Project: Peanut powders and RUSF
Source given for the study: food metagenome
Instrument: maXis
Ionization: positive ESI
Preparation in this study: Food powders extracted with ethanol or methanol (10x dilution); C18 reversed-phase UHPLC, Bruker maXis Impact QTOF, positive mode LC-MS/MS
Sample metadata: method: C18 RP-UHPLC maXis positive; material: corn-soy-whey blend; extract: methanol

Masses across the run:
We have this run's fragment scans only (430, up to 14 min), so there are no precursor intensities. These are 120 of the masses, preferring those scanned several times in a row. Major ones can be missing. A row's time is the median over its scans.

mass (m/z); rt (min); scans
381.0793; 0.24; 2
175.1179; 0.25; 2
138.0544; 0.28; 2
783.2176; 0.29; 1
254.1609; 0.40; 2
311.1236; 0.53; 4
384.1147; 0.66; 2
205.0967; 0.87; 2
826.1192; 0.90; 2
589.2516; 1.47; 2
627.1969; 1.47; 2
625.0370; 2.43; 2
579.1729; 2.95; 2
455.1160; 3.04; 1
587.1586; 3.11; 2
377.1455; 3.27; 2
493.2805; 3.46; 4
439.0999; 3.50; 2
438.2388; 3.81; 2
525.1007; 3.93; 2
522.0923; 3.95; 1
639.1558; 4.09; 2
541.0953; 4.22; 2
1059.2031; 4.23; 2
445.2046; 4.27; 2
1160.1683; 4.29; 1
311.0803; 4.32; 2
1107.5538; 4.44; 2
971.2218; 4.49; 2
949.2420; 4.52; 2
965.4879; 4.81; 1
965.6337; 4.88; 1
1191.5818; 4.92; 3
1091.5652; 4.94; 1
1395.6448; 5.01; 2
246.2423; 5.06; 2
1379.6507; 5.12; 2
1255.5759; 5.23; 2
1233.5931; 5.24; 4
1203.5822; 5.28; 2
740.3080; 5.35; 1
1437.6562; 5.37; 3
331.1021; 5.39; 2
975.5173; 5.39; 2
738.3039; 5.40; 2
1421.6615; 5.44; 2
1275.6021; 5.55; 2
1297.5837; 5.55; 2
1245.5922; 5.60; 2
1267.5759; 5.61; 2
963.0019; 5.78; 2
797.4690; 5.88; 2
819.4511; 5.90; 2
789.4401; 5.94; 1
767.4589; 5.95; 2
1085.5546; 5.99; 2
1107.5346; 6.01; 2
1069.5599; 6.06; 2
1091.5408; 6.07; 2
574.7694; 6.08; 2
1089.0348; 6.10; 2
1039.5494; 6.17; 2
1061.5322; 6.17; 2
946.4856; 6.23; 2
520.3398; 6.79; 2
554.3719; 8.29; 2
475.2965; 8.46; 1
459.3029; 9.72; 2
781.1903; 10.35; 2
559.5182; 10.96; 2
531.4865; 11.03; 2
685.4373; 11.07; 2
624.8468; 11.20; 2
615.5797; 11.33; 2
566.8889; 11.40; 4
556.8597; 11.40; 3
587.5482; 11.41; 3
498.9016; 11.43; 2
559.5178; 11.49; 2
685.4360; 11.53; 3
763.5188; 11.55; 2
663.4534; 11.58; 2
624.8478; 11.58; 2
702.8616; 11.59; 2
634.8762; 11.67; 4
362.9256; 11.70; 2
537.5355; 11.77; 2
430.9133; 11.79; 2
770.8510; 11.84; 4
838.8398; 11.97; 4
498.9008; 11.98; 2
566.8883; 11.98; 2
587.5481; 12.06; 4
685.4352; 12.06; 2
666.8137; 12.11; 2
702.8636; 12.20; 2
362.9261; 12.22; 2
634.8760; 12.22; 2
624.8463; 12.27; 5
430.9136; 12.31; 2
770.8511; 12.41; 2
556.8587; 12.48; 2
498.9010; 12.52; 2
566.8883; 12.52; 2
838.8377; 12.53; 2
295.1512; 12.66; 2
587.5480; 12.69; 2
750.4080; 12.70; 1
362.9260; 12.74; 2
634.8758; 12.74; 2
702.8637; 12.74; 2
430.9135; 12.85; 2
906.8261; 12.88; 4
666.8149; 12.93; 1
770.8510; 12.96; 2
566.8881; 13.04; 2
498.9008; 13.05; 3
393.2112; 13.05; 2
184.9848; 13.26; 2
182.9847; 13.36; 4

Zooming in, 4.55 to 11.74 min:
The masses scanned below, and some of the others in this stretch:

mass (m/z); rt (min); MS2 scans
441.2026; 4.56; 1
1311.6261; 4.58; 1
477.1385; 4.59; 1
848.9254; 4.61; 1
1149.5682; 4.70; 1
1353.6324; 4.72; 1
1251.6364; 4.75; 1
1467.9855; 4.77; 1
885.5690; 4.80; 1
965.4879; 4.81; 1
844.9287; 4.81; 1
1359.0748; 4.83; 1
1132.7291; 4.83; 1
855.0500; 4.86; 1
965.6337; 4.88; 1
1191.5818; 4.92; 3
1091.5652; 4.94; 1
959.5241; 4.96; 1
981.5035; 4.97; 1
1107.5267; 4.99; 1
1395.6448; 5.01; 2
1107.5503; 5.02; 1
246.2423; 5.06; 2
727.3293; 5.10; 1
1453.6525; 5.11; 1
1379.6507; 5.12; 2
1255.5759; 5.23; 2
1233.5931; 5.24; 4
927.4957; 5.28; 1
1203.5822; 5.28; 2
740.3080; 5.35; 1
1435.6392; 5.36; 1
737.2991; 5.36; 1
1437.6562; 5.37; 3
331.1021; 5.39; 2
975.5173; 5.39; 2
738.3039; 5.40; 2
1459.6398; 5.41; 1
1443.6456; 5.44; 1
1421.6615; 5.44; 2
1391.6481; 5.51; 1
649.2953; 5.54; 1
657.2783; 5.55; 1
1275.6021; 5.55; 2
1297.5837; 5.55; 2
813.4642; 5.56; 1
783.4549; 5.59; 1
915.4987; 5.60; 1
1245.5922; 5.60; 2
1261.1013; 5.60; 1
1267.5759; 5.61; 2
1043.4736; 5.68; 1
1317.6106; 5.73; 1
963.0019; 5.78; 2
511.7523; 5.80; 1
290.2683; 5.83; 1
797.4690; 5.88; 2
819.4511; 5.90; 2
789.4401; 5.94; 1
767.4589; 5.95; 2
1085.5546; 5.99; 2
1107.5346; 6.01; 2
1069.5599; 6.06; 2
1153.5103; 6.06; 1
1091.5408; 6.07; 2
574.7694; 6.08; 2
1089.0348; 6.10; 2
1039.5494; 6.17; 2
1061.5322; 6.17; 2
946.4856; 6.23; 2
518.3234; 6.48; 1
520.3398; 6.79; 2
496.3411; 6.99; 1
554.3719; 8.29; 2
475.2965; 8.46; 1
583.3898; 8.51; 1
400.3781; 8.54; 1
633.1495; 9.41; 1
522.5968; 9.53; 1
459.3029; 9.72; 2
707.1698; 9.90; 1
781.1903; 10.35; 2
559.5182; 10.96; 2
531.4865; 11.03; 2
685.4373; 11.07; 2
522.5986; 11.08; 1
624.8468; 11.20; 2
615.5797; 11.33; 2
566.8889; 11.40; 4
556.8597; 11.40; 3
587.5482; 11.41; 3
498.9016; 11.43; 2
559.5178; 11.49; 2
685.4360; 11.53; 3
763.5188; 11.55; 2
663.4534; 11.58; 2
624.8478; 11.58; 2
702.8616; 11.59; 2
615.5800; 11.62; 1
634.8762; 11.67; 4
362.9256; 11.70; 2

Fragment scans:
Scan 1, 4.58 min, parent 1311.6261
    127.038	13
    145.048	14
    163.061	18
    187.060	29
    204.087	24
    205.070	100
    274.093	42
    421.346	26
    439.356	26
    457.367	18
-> No confident match or formula.

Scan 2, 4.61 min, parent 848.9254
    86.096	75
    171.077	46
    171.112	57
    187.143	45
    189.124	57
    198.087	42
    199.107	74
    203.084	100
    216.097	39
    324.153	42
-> Small ions: 86.096 C5H12N+. Commonly read as 86.096 (leucine or isoleucine immonium), though other structures fit.

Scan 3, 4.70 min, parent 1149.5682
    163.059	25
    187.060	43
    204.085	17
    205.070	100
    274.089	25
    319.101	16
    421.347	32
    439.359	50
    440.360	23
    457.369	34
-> [M+H]+ of C55H88O25; a weak lead is CC(=O)OC1C(OC2OC(C)C(O)C(O)C2O)C(C)(C)CC2C3=CCC4C5(C)CCC(OC6OC(C(=O)O)C(O)C(OC7OC(CO)C(O)C7O)C6OC6OC(CO)C(O)C(O)C6O)C(C)(C)C5CCC4(C)C3(C)CC(O)C21CO or something close to it. Estimated probability 0.50.
Annotated peaks:
- 163.059 = C6H11O5+
- 187.060 = C8H11O5+
- 205.070 = C8H13O6+
- 319.101 = C13H19O9+
- 421.347 = C30H45O+

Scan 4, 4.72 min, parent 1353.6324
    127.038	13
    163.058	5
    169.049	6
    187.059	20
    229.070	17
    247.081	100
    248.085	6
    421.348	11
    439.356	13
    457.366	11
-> Tentative composition C63H101O31+. This scan alone may not settle the call. Estimated probability 0.87.
Annotated peaks:
- 127.038 = C6H7O3+
- 169.049 = C8H9O4+
- 229.070 = C10H13O6+
- 247.081 = C10H15O7+
- 439.356 = C30H47O2+
- 457.366 = C30H49O3+

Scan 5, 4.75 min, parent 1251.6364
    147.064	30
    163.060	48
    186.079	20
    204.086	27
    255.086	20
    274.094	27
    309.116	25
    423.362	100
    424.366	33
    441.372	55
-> Unassigned.

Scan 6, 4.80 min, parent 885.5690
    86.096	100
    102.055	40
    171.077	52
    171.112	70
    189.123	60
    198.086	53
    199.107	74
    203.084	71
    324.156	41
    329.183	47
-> Small ions: 102.055 C4H8NO2+, 86.096 C5H12N+. Commonly read as 86.096 (leucine or isoleucine immonium), though other structures fit.

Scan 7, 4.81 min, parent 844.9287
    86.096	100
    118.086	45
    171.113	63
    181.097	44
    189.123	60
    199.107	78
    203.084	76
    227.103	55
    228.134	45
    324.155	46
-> Small ions: 118.086 C5H12NO2+, 86.096 C5H12N+. Commonly read as 86.096 (leucine or isoleucine immonium), though other structures fit.

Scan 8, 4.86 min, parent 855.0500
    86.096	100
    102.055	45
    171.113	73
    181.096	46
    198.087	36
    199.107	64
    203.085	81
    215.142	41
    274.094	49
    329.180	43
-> Small ions: 102.055 C4H8NO2+, 86.096 C5H12N+. Commonly read as 86.096 (leucine or isoleucine immonium), though other structures fit.

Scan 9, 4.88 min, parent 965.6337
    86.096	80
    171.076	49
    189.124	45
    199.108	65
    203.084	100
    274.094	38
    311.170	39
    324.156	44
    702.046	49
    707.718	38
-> Small ions: 171.076 C7H11N2O3+, 86.096 C5H12N+. Commonly read as 86.096 (leucine or isoleucine immonium), though other structures fit.

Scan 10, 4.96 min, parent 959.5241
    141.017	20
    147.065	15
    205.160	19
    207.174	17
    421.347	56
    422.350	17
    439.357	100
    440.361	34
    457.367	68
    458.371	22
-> [M+H]+ of C48H78O19; a weak lead is CC1OC(OC2C(OC3C(OC4CCC5(C)C(CCC6(C)C5CC=C5C7CC(C)(CO)CC(O)C7(C)CCC56C)C4(C)CO)OC(C(=O)O)C(O)C3O)OC(CO)C(O)C2O)C(O)C(O)C1O or something close to it. Estimated probability 0.53.
Candidates for C48H78O19 [M+H]+, with the chance of each:
- CC1OC(OC2C(OC3C(OC4CCC5(C)C(CCC6(C)C5CC=C5C7CC(C)(CO)CC(O)C7(C)CCC56C)C4(C)CO)OC(C(=O)O)C(O)C3O)OC(CO)C(O)C2O)C(O)C(O)C1O, p=0.26
- soyasaponin A3, CC1OC(OC2C(OC3C(OC4CCC5(C)C(CCC6(C)C5CC=C5C7CC(C)(C)C(O)C(O)C7(C)CCC56C)C4(C)CO)OC(C(=O)O)C(O)C3O)OC(CO)C(O)C2O)C(O)C(O)C1O, p=0.11
- CC1OC(OC2C(OC3C(OC4CCC5(C)C(CCC6(C)C5CC=C5C7CC(C)(CO)C(C)C(O)C7(C)CCC56C)C4CO)OC(C(=O)O)C(O)C3O)OC(CO)C(O)C2O)C(O)C(O)C1O, p=0.05
- other, p=0.58
Annotated peaks:
- 147.065 = C6H11O4+
- 207.174 = C14H23O+
- 421.347 = C30H45O+
- 439.357 = C30H47O2+
- 457.367 = C30H49O3+

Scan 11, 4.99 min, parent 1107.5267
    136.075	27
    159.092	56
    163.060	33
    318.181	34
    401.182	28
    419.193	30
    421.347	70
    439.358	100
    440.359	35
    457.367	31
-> Small ions: 136.075 C8H10NO+. Commonly read as 136.075 (tyrosine immonium), though other structures fit.

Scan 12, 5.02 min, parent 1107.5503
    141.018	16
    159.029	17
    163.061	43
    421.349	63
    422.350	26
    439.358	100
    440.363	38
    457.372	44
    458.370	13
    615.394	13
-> Small ions: 141.018 C6H5O4+.

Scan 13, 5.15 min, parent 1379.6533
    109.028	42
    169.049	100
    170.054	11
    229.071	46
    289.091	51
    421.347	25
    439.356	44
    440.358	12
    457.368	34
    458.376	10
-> Tentative composition C65H103O31+. Estimated probability 0.69.
Annotated peaks:
- 109.028 = C6H5O2+
- 169.049 = C8H9O4+
- 229.071 = C10H13O6+
- 289.091 = C12H17O8+
- 421.347 = C30H45O+
- 439.356 = C30H47O2+
- 457.368 = C30H49O3+
- 458.376 = C30H50O3+•

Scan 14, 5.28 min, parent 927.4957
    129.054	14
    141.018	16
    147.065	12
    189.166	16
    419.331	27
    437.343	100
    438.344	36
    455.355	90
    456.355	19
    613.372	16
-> C47H75O18+; most likely C47H74O18 as [M+H]+. No structure assigned.

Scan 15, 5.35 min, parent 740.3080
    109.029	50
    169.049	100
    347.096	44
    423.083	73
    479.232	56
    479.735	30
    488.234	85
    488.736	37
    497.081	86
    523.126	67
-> Small ions: 109.029 C6H5O2+.

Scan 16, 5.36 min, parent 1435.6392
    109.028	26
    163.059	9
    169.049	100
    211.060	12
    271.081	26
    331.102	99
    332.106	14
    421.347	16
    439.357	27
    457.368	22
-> Small ions: 109.028 C6H5O2+.

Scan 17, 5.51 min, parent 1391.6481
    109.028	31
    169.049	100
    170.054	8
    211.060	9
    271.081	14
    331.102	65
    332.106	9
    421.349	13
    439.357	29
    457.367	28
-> Small ions: 109.028 C6H5O2+.

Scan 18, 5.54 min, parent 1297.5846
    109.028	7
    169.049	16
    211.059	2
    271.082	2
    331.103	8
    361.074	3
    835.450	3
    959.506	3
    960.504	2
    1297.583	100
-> [M+Na]+ of C61H94O28; a weak lead is Soyasaponin Af, CC(=O)OCC1OC(OC2C(O)COC(OC3C(O)C(C)(C)CC4C5=CCC6C7(C)CCC(OC8OC(C(=O)O)C(O)C(O)C8OC8OC(CO)C(O)C(O)C8O)C(C)(CO)C7CCC6(C)C5(C)CCC43C)C2O)C(OC(C)=O)C(OC(C)=O)C1OC(C)=O or something close to it. Estimated probability 0.69.
Candidates for C61H94O28 [M+Na]+, with the chance of each:
- Soyasaponin Af, CC(=O)OCC1OC(OC2C(O)COC(OC3C(O)C(C)(C)CC4C5=CCC6C7(C)CCC(OC8OC(C(=O)O)C(O)C(O)C8OC8OC(CO)C(O)C(O)C8O)C(C)(CO)C7CCC6(C)C5(C)CCC43C)C2O)C(OC(C)=O)C(OC(C)=O)C1OC(C)=O, p=0.42
- other, p=0.58
Annotated peaks:
- 109.028 = C6H5O2+
- 169.049 = C8H9O4+
- 211.059 = C10H11O5+
- 271.082 = C12H15O7+
- 331.103 = C14H19O9+
- 361.074 = C12H18NaO11+
- 1297.583 = C61H94NaO28+ (precursor)

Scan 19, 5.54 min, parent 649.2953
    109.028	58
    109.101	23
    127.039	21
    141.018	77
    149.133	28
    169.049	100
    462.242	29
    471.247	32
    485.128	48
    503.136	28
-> Small ions: 149.133 C11H17+, 127.039 C6H7O3+, 109.101 C8H13+, 109.028 C6H5O2+.

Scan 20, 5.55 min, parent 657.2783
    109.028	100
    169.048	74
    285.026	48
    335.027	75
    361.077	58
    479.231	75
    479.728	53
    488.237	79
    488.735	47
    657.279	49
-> No confident match or formula.

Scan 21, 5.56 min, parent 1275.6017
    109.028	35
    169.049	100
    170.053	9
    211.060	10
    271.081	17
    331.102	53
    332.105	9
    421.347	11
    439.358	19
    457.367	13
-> Comes out with scan 18, and together they fit one molecule, C61H94O28, as [M+Na]+ there and [M+H]+ here. Likely Soyasaponin Af, CC(=O)OCC1OC(OC2C(O)COC(OC3C(O)C(C)(C)CC4C5=CCC6C7(C)CCC(OC8OC(C(=O)O)C(O)C(O)C8OC8OC(CO)C(O)C(O)C8O)C(C)(CO)C7CCC6(C)C5(C)CCC43C)C2O)C(OC(C)=O)C(OC(C)=O)C1OC(C)=O or a close isomer (C61H94O28, [M+H]+). Estimated probability 0.78. Class: Organooxygen compounds.
Annotated peaks:
- 109.028 = C6H5O2+
- 169.049 = C8H9O4+
- 211.060 = C10H11O5+
- 271.081 = C12H15O7+
- 331.102 = C14H19O9+
- 421.347 = C30H45O+
- 439.358 = C30H47O2+
- 457.367 = C30H49O3+

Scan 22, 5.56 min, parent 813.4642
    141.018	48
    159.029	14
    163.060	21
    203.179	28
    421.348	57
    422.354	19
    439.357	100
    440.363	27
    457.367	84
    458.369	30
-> [M+H]+ of C42H68O15; a weak lead is Kudzusaponin SA1, CC1(C)CC2C3=CCC4C5(C)CCC(OC6OC(C(=O)O)C(O)C(O)C6OC6OC(CO)C(O)C(O)C6O)C(C)(CO)C5CCC4(C)C3(C)CCC2(C)C(O)C1O or something close to it. Estimated probability 0.52.
Candidates for C42H68O15 [M+H]+, with the chance of each:
- Kudzusaponin SA1, CC1(C)CC2C3=CCC4C5(C)CCC(OC6OC(C(=O)O)C(O)C(O)C6OC6OC(CO)C(O)C(O)C6O)C(C)(CO)C5CCC4(C)C3(C)CCC2(C)C(O)C1O, p=0.35
- CC1(CO)CCC2(CO)C(O)CC3(C)C(=CCC4C5(C)CCC(OC6OC(C(=O)O)C(O)C(OC7OC(CO)C(O)C(O)C7O)C6O)C(C)(C)C5CCC43C)C2C1, p=0.04
- CC1(CO)CC(O)C2(C)CCC3(C)C(=CCC4C5(C)CCC(OC6OC(C(=O)O)C(O)C(O)C6OC6OC(CO)C(O)C(O)C6O)C(C)(CO)C5CCC43C)C2C1, p=0.04
- other, p=0.57
Annotated peaks:
- 141.018 = C6H5O4+
- 159.029 = C6H7O5+
- 163.060 = C6H11O5+
- 203.179 = C15H23+
- 422.354 = C30H46O+•
- 439.357 = C30H47O2+
- 457.367 = C30H49O3+

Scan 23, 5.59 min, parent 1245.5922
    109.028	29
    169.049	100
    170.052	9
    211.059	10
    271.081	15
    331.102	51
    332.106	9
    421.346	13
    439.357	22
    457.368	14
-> [M+H]+ of C60H92O27; a weak lead is Soyasaponin Ah, CC(=O)OCC1OC(OC2C(O)COC(OC3C(O)C(C)(C)CC4C5=CCC6C7(C)CCC(OC8OC(C(=O)O)C(O)C(O)C8OC8OCC(O)C(O)C8O)C(C)(CO)C7CCC6(C)C5(C)CCC43C)C2O)C(OC(C)=O)C(OC(C)=O)C1OC(C)=O or something close to it. Estimated probability 0.69. Class: Prenol lipids.
Annotated peaks:
- 109.028 = C6H5O2+
- 169.049 = C8H9O4+
- 211.059 = C10H11O5+
- 271.081 = C12H15O7+
- 331.102 = C14H19O9+
- 421.346 = C30H45O+
- 439.357 = C30H47O2+
- 457.368 = C30H49O3+

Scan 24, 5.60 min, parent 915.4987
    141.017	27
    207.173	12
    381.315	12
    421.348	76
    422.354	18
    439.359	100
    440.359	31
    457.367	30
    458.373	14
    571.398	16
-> Unknown.

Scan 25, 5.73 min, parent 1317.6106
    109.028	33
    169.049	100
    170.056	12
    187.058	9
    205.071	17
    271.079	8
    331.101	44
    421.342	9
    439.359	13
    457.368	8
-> Small ions: 109.028 C6H5O2+.

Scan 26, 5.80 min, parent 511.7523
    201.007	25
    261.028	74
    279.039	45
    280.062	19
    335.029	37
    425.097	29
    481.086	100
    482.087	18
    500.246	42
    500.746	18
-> No confident match or formula.

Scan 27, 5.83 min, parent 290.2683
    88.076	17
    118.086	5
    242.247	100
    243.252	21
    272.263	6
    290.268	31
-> C16H36NO3+; most likely C16H35NO3 as [M+H]+. No structure assigned. Estimated probability 0.81. Class: Organonitrogen compounds.
Candidates for C16H35NO3 [M+H]+, with the chance of each:
- N,N-bis(2-hydroxyethyl)dodecan-1-amine oxide, CCCCCCCCCCCC[N+]([O-])(CCO)CCO, p=0.46
- other, p=0.54
Annotated peaks:
- 88.076 = C4H10NO+
- 118.086 = C5H12NO2+
- 242.247 = C15H32NO+ loss of CH4O2
- 290.268 = C16H36NO3+ (precursor)

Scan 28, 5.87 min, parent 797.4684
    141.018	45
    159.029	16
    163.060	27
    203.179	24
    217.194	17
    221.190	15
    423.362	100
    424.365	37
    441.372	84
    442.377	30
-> [M+H]+ of C42H68O14; a weak lead is Soyasaponin III, CC1(C)CC(O)C2(C)CCC3(C)C(=CCC4C5(C)CCC(OC6OC(C(=O)O)C(O)C(O)C6OC6OC(CO)C(O)C(O)C6O)C(C)(CO)C5CCC43C)C2C1 or something close to it. Estimated probability 0.69. Class: Prenol lipids.
Annotated peaks:
- 141.018 = C6H5O4+
- 159.029 = C6H7O5+
- 163.060 = C6H11O5+
- 203.179 = C15H23+
- 217.194 = C16H25+
- 221.190 = C15H25O+
- 423.362 = C30H47O+
- 441.372 = C30H49O2+

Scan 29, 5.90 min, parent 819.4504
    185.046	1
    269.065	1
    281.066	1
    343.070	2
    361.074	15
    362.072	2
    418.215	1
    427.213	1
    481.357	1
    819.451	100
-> Appears at about the same time as scan 28, and together they fit one molecule, C42H68O14, as [M+H]+ there and [M+Na]+ here. [M+Na]+ of C42H68O14; a weak lead is Soyasaponin III, CC1(C)CC(O)C2(C)CCC3(C)C(=CCC4C5(C)CCC(OC6OC(C(=O)O)C(O)C(O)C6OC6OC(CO)C(O)C(O)C6O)C(C)(CO)C5CCC43C)C2C1 or something close to it. Estimated probability 0.56. Class: Prenol lipids.
Annotated peaks:
- 269.065 = C12H13O7+
- 281.066 = C13H13O7+
- 819.451 = C42H68NaO14+ (precursor)

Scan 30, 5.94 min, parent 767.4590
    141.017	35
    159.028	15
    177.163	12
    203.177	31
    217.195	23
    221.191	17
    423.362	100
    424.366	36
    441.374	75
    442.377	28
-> Likely Soyasaponin IV, CC1(C)CC(O)C2(C)CCC3(C)C(=CCC4C5(C)CCC(OC6OC(C(=O)O)C(O)C(O)C6OC6OCC(O)C(O)C6O)C(C)(CO)C5CCC43C)C2C1 or a close isomer (C41H66O13, [M+H]+). Estimated probability 0.85.
Candidates for C41H66O13 [M+H]+, with the chance of each:
- Soyasaponin IV, CC1(C)CC(O)C2(C)CCC3(C)C(=CCC4C5(C)CCC(OC6OC(C(=O)O)C(O)C(O)C6OC6OCC(O)C(O)C6O)C(C)(CO)C5CCC43C)C2C1, p=0.31
- CC1(C)CC(O)C2(C)CCC3(C)C(=CCC4C5(C)CCC(OC6OC(C(=O)O)C(O)C(O)C6OC6OC(CO)C(O)C6O)C(C)(CO)C5CCC43C)C2C1, p=0.05
- other, p=0.64
Annotated peaks:
- 141.017 = C6H5O4+
- 159.028 = C6H7O5+
- 177.163 = C13H21+
- 217.195 = C16H25+
- 423.362 = C30H47O+
- 441.374 = C30H49O2+

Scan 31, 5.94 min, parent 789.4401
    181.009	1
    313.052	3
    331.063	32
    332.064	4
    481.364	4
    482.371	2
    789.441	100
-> Comes out with scan 30, and the two masses fit one molecule, C41H66O13, as [M+H]+ there and [M+Na]+ here. Likely Soyasaponin IV, CC1(C)CC(O)C2(C)CCC3(C)C(=CCC4C5(C)CCC(OC6OC(C(=O)O)C(O)C(O)C6OC6OCC(O)C(O)C6O)C(C)(CO)C5CCC43C)C2C1 or a close isomer (C41H66O13, [M+Na]+). Estimated probability 0.80.
Candidates for C41H66O13 [M+Na]+, with the chance of each:
- Soyasaponin IV, CC1(C)CC(O)C2(C)CCC3(C)C(=CCC4C5(C)CCC(OC6OC(C(=O)O)C(O)C(O)C6OC6OCC(O)C(O)C6O)C(C)(CO)C5CCC43C)C2C1, p=0.23
- other, p=0.77
Annotated peaks:
- 313.052 = C11H14NaO9+
- 331.063 = C11H16NaO10+
- 481.364 = C30H50NaO3+
- 789.441 = C41H66NaO13+ (precursor)

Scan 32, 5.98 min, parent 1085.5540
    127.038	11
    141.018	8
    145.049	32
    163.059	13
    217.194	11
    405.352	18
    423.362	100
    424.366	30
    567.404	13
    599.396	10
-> Likely CC1=C(O)C(=O)CC(OC2CC(C)(C)CC3C4=CCC5C6(C)CCC(OC7OC(C(=O)O)C(O)C(O)C7OC7OC(CO)C(O)C(O)C7OC7OC(CO)C(O)C(O)C7O)C(C)(CO)C6CCC5(C)C4(C)CCC23C)O1 or a close isomer (C54H84O22, [M+H]+). Estimated probability 0.70. Class: Prenol lipids.
Annotated peaks:
- 127.038 = C6H7O3+
- 141.018 = C6H5O4+
- 145.049 = C6H9O4+
- 163.059 = C6H11O5+
- 217.194 = C16H25+
- 405.352 = C30H45+
- 423.362 = C30H47O+
- 599.396 = C29H59O12+

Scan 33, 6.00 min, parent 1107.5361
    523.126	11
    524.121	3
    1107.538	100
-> Appears at about the same time as scan 32, and the two masses fit one molecule, C54H84O22, as [M+H]+ there and [M+Na]+ here. So this ion is probably C54H84NaO22+.

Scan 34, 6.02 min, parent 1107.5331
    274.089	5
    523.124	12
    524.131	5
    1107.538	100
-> Appears at about the same time as scan 32, and the two masses fit one molecule, C54H84O22, as [M+H]+ there and [M+Na]+ here. So this ion is probably C54H84NaO22+.

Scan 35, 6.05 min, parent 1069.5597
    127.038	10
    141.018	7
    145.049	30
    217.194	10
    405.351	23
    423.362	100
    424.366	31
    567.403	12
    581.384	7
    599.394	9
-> Likely Soyasaponin bg, CC1=C(O)C(=O)CC(OC2CC(C)(C)CC3C4=CCC5C6(C)CCC(OC7OC(C(=O)O)C(O)C(O)C7OC7OC(CO)C(O)C(O)C7OC7OC(C)C(O)C(O)C7O)C(C)(CO)C6CCC5(C)C4(C)CCC23C)O1 or a close isomer (C54H84O21, [M+H]+). Estimated probability 0.72.
Annotated peaks:
- 127.038 = C6H7O3+
- 141.018 = C6H5O4+
- 145.049 = C6H9O4+
- 217.194 = C16H25+
- 405.351 = C30H45+
- 423.362 = C30H47O+
- 599.394 = C36H55O7+

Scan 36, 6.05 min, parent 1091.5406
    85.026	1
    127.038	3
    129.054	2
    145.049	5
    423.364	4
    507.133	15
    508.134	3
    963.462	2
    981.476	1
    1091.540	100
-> Comes out with scan 35, and together they fit one molecule, C54H84O21, as [M+H]+ there and [M+Na]+ here. Likely Soyasaponin bg, CC1=C(O)C(=O)CC(OC2CC(C)(C)CC3C4=CCC5C6(C)CCC(OC7OC(C(=O)O)C(O)C(O)C7OC7OC(CO)C(O)C(O)C7OC7OC(C)C(O)C(O)C7O)C(C)(CO)C6CCC5(C)C4(C)CCC23C)O1 or a close isomer (C54H84O21, [M+Na]+). Estimated probability 0.71. Class: Prenol lipids.
Annotated peaks:
- 85.026 = C2H6NaO2+
- 127.038 = C6H7O3+
- 129.054 = C6H9O3+
- 145.049 = C6H9O4+
- 1091.540 = C54H84NaO21+ (precursor)

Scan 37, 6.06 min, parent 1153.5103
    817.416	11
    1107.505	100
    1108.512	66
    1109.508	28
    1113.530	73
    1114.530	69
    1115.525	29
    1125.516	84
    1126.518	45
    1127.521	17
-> Precursor loses CO to 1125.516, CH2O2 to 1107.505.

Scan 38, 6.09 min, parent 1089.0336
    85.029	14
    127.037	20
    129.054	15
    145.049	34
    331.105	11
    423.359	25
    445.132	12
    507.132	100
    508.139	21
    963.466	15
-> Small ions: 129.054 C6H9O3+, 85.029 C4H5O2+.

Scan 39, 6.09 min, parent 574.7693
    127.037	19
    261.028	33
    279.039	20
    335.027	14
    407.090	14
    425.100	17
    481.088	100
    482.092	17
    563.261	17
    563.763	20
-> No annotation.

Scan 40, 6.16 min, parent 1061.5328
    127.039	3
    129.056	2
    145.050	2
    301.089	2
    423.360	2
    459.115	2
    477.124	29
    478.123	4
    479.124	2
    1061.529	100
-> [M+Na]+ of C53H82O20; a weak lead is 3-Rha(1-2)Ara(1-2)GluA-22-DDMP Soyasaponenol B (NMR), CC1=C(O)C(=O)CC(OC2CC(C)(C)CC3C4=CCC5C6(C)CCC(OC7OC(C(=O)O)C(O)C(O)C7OC7OCC(O)C(O)C7OC7OC(C)C(O)C(O)C7O)C(C)(CO)C6CCC5(C)C4(C)CCC23C)O1 or something close to it. Estimated probability 0.57. Class: Organooxygen compounds.
Candidates for C53H82O20 [M+Na]+, with the chance of each:
- 3-Rha(1-2)Ara(1-2)GluA-22-DDMP Soyasaponenol B (NMR), CC1=C(O)C(=O)CC(OC2CC(C)(C)CC3C4=CCC5C6(C)CCC(OC7OC(C(=O)O)C(O)C(O)C7OC7OCC(O)C(O)C7OC7OC(C)C(O)C(O)C7O)C(C)(CO)C6CCC5(C)C4(C)CCC23C)O1, p=0.41
- other, p=0.59
Annotated peaks:
- 127.039 = C6H7O3+
- 145.050 = C6H9O4+
- 301.089 = C11H18NaO8+
- 1061.529 = C53H82NaO20+ (precursor)

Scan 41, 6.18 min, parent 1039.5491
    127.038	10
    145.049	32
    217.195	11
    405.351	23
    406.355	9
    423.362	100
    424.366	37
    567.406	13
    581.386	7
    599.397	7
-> Elutes with scan 40, and the two masses fit one molecule, C53H82O20, as [M+Na]+ there and [M+H]+ here. Likely 3-Rha(1-2)Ara(1-2)GluA-22-DDMP Soyasaponenol B (NMR), CC1=C(O)C(=O)CC(OC2CC(C)(C)CC3C4=CCC5C6(C)CCC(OC7OC(C(=O)O)C(O)C(O)C7OC7OCC(O)C(O)C7OC7OC(C)C(O)C(O)C7O)C(C)(CO)C6CCC5(C)C4(C)CCC23C)O1 or a close isomer (C53H82O20, [M+H]+). Estimated probability 0.80. Class: Organooxygen compounds.
Annotated peaks:
- 127.038 = C6H7O3+
- 145.049 = C6H9O4+
- 217.195 = C16H25+
- 405.351 = C30H45+
- 423.362 = C30H47O+
- 581.386 = C29H57O11+
- 599.397 = C29H59O12+

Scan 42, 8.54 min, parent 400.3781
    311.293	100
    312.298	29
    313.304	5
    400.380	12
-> [M]+ of C24H50NO3; a weak lead is 2-hydroxyethyl-dimethyl-(2-octadecanoyloxyethyl)azanium, CCCCCCCCCCCCCCCCCC(=O)OCC[N+](C)(C)CCO or something close to it. Estimated probability 0.59.
Annotated peaks:
- 311.293 = C20H39O2+ loss of C4H11NO
- 400.380 = C24H50NO3+ (precursor)

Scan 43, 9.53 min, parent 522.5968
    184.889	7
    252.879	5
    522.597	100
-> Tentative composition C36H76N+. This scan alone may not settle the call.

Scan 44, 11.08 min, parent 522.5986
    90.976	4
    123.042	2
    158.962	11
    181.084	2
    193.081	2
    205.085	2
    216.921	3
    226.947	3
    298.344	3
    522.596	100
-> Tentative composition C36H76N+. This scan alone may not settle the call.

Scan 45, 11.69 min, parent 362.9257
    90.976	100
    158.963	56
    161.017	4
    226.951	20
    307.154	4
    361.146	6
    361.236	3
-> Reads as salt cluster ion. Estimated probability 0.80.

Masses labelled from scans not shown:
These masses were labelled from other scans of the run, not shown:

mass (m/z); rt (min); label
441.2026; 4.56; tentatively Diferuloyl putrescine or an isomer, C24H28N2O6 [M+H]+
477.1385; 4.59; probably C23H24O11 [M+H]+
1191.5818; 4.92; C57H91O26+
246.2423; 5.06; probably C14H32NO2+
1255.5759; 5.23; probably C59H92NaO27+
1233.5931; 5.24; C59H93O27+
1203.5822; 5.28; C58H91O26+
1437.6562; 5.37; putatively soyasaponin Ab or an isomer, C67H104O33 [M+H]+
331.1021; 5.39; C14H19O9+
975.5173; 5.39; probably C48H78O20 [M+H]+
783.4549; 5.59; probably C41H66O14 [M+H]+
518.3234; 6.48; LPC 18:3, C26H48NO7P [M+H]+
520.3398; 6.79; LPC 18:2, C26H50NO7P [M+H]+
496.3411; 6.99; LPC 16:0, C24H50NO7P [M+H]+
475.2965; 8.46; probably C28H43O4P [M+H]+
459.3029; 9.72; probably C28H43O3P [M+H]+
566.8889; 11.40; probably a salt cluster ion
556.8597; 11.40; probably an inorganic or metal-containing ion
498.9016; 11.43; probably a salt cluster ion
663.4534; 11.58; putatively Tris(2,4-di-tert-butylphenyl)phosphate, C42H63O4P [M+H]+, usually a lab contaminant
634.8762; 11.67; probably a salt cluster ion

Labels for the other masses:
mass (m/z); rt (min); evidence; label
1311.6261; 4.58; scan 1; unknown
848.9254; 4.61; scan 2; unknown
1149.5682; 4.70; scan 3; tentatively CC(=O)OC1C(OC2OC(C)C(O)C(O)C2O)C(C)(C)CC2C3=CCC4C5(C)CCC(OC6OC(C(=O)O)C(O)C(OC7OC(CO)C(O)C7O)C6OC6OC(CO)C(O)C(O)C6O)C(C)(C)C5CCC4(C)C3(C)CC(O)C21CO or an isomer, C55H88O25 [M+H]+
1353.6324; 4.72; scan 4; tentatively C63H101O31+
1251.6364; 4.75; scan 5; unknown
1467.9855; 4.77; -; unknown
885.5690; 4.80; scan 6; unknown
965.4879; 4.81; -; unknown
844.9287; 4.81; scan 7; unknown
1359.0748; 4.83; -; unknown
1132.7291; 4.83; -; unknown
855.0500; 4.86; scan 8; unknown
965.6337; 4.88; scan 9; unknown
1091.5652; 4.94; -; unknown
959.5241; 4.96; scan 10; tentatively CC1OC(OC2C(OC3C(OC4CCC5(C)C(CCC6(C)C5CC=C5C7CC(C)(CO)CC(O)C7(C)CCC56C)C4(C)CO)OC(C(=O)O)C(O)C3O)OC(CO)C(O)C2O)C(O)C(O)C1O or an isomer, C48H78O19 [M+H]+
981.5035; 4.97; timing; probably [M+Na]+ of the molecule that gives 959.5241 (C48H78O19)
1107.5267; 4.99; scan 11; unknown
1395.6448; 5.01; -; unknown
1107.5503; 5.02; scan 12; unknown
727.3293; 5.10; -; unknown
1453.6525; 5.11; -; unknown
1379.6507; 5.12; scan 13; tentatively C65H103O31+
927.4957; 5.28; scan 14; probably C47H74O18 [M+H]+
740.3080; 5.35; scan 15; unknown
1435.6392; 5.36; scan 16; unknown
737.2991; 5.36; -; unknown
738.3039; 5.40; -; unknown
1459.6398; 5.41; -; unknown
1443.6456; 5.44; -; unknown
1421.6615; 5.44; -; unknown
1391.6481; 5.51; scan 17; unknown
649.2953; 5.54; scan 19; unknown
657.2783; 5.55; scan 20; unknown
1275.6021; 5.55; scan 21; likely Soyasaponin Af or an isomer, C61H94O28 [M+H]+
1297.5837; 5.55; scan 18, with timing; probably [M+Na]+ of the molecule that gives 1275.6021 (likely Soyasaponin Af or an isomer)
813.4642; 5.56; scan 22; tentatively Kudzusaponin SA1 or an isomer, C42H68O15 [M+H]+
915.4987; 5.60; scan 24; unknown
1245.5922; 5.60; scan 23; tentatively Soyasaponin Ah or an isomer, C60H92O27 [M+H]+
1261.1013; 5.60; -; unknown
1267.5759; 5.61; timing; probably [M+Na]+ of the molecule that gives 1245.5922 (tentatively Soyasaponin Ah or an isomer)
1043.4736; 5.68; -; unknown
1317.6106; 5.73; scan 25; unknown
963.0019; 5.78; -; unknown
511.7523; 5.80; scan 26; unknown
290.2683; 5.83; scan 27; probably C16H35NO3 [M+H]+
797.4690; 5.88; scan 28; tentatively Soyasaponin III or an isomer, C42H68O14 [M+H]+
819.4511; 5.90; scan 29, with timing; probably [M+Na]+ of the molecule that gives 797.4690 (tentatively Soyasaponin III or an isomer)
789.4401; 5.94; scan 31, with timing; probably [M+Na]+ of the molecule that gives 767.4589 (likely Soyasaponin IV or an isomer)
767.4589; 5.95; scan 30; likely Soyasaponin IV or an isomer, C41H66O13 [M+H]+
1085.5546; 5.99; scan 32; likely CC1=C(O)C(=O)CC(OC2CC(C)(C)CC3C4=CCC5C6(C)CCC(OC7OC(C(=O)O)C(O)C(O)C7OC7OC(CO)C(O)C(O)C7OC7OC(CO)C(O)C(O)C7O)C(C)(CO)C6CCC5(C)C4(C)CCC23C)O1 or an isomer, C54H84O22 [M+H]+
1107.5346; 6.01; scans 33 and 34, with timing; probably [M+Na]+ of the molecule that gives 1085.5546 (C54H84O22)
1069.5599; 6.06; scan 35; likely Soyasaponin bg or an isomer, C54H84O21 [M+H]+
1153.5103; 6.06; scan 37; unknown
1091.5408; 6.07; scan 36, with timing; probably [M+Na]+ of the molecule that gives 1069.5599 (likely Soyasaponin bg or an isomer)
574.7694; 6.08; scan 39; unknown
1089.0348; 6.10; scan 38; unknown
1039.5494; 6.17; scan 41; likely 3-Rha(1-2)Ara(1-2)GluA-22-DDMP Soyasaponenol B (NMR) or an isomer, C53H82O20 [M+H]+
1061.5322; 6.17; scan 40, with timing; probably [M+Na]+ of the molecule that gives 1039.5494 (C53H82O20)
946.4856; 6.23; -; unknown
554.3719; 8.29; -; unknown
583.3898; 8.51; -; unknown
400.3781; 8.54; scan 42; tentatively 2-hydroxyethyl-dimethyl-(2-octadecanoyloxyethyl)azanium or an isomer, C24H50NO3 [M]+, usually a lab contaminant
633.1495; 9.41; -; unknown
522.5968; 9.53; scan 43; tentatively C36H76N+
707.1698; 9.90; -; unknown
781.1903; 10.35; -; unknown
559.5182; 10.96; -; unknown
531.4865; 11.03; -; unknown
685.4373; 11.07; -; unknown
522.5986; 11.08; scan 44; tentatively C36H76N+
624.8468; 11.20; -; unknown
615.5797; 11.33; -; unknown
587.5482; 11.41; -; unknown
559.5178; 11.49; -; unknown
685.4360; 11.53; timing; probably [M+Na]+ of the molecule that gives 663.4534 (putatively Tris(2,4-di-tert-butylphenyl)phosphate), usually a lab contaminant
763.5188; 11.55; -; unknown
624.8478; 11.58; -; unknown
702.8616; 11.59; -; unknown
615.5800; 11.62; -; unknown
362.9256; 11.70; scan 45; probably a salt cluster ion

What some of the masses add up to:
- At 4.96 min, 2 masses probably come from one molecule, tentatively CC1OC(OC2C(OC3C(OC4CCC5(C)C(CCC6(C)C5CC=C5C7CC(C)(CO)CC(O)C7(C)CCC56C)C4(C)CO)OC(C(=O)O)C(O)C3O)OC(CO)C(O)C2O)C(O)C(O)C1O or an isomer (C48H78O19): 959.5241 [M+H]+ and 981.5035 [M+Na]+.
- At 5.55 min, 2 masses probably come from one molecule, likely Soyasaponin Af or an isomer (C61H94O28): 1275.6021 [M+H]+ and 1297.5837 [M+Na]+.
- At 5.60 min, 2 masses probably come from one molecule, tentatively Soyasaponin Ah or an isomer (C60H92O27): 1245.5922 [M+H]+ and 1267.5759 [M+Na]+.
- At 5.88 min, 2 masses probably come from one molecule, tentatively Soyasaponin III or an isomer (C42H68O14): 797.4690 [M+H]+ and 819.4511 [M+Na]+.
- At 5.95 min, 2 masses probably come from one molecule, likely Soyasaponin IV or an isomer (C41H66O13): 767.4589 [M+H]+ and 789.4401 [M+Na]+.
- At 5.99 min, 2 masses probably come from one molecule, likely CC1=C(O)C(=O)CC(OC2CC(C)(C)CC3C4=CCC5C6(C)CCC(OC7OC(C(=O)O)C(O)C(O)C7OC7OC(CO)C(O)C(O)C7OC7OC(CO)C(O)C(O)C7O)C(C)(CO)C6CCC5(C)C4(C)CCC23C)O1 or an isomer (C54H84O22): 1085.5546 [M+H]+ and 1107.5346 [M+Na]+.
- At 6.06 min, 2 masses probably come from one molecule, likely Soyasaponin bg or an isomer (C54H84O21): 1069.5599 [M+H]+ and 1091.5408 [M+Na]+.
- At 6.17 min, 2 masses probably come from one molecule, likely 3-Rha(1-2)Ara(1-2)GluA-22-DDMP Soyasaponenol B (NMR) or an isomer (C53H82O20): 1039.5494 [M+H]+ and 1061.5322 [M+Na]+.
- At 11.58 min, 2 masses probably come from one molecule, putatively Tris(2,4-di-tert-butylphenyl)phosphate (C42H63O4P), usually a lab contaminant: 663.4534 [M+H]+ and 685.4360 [M+Na]+.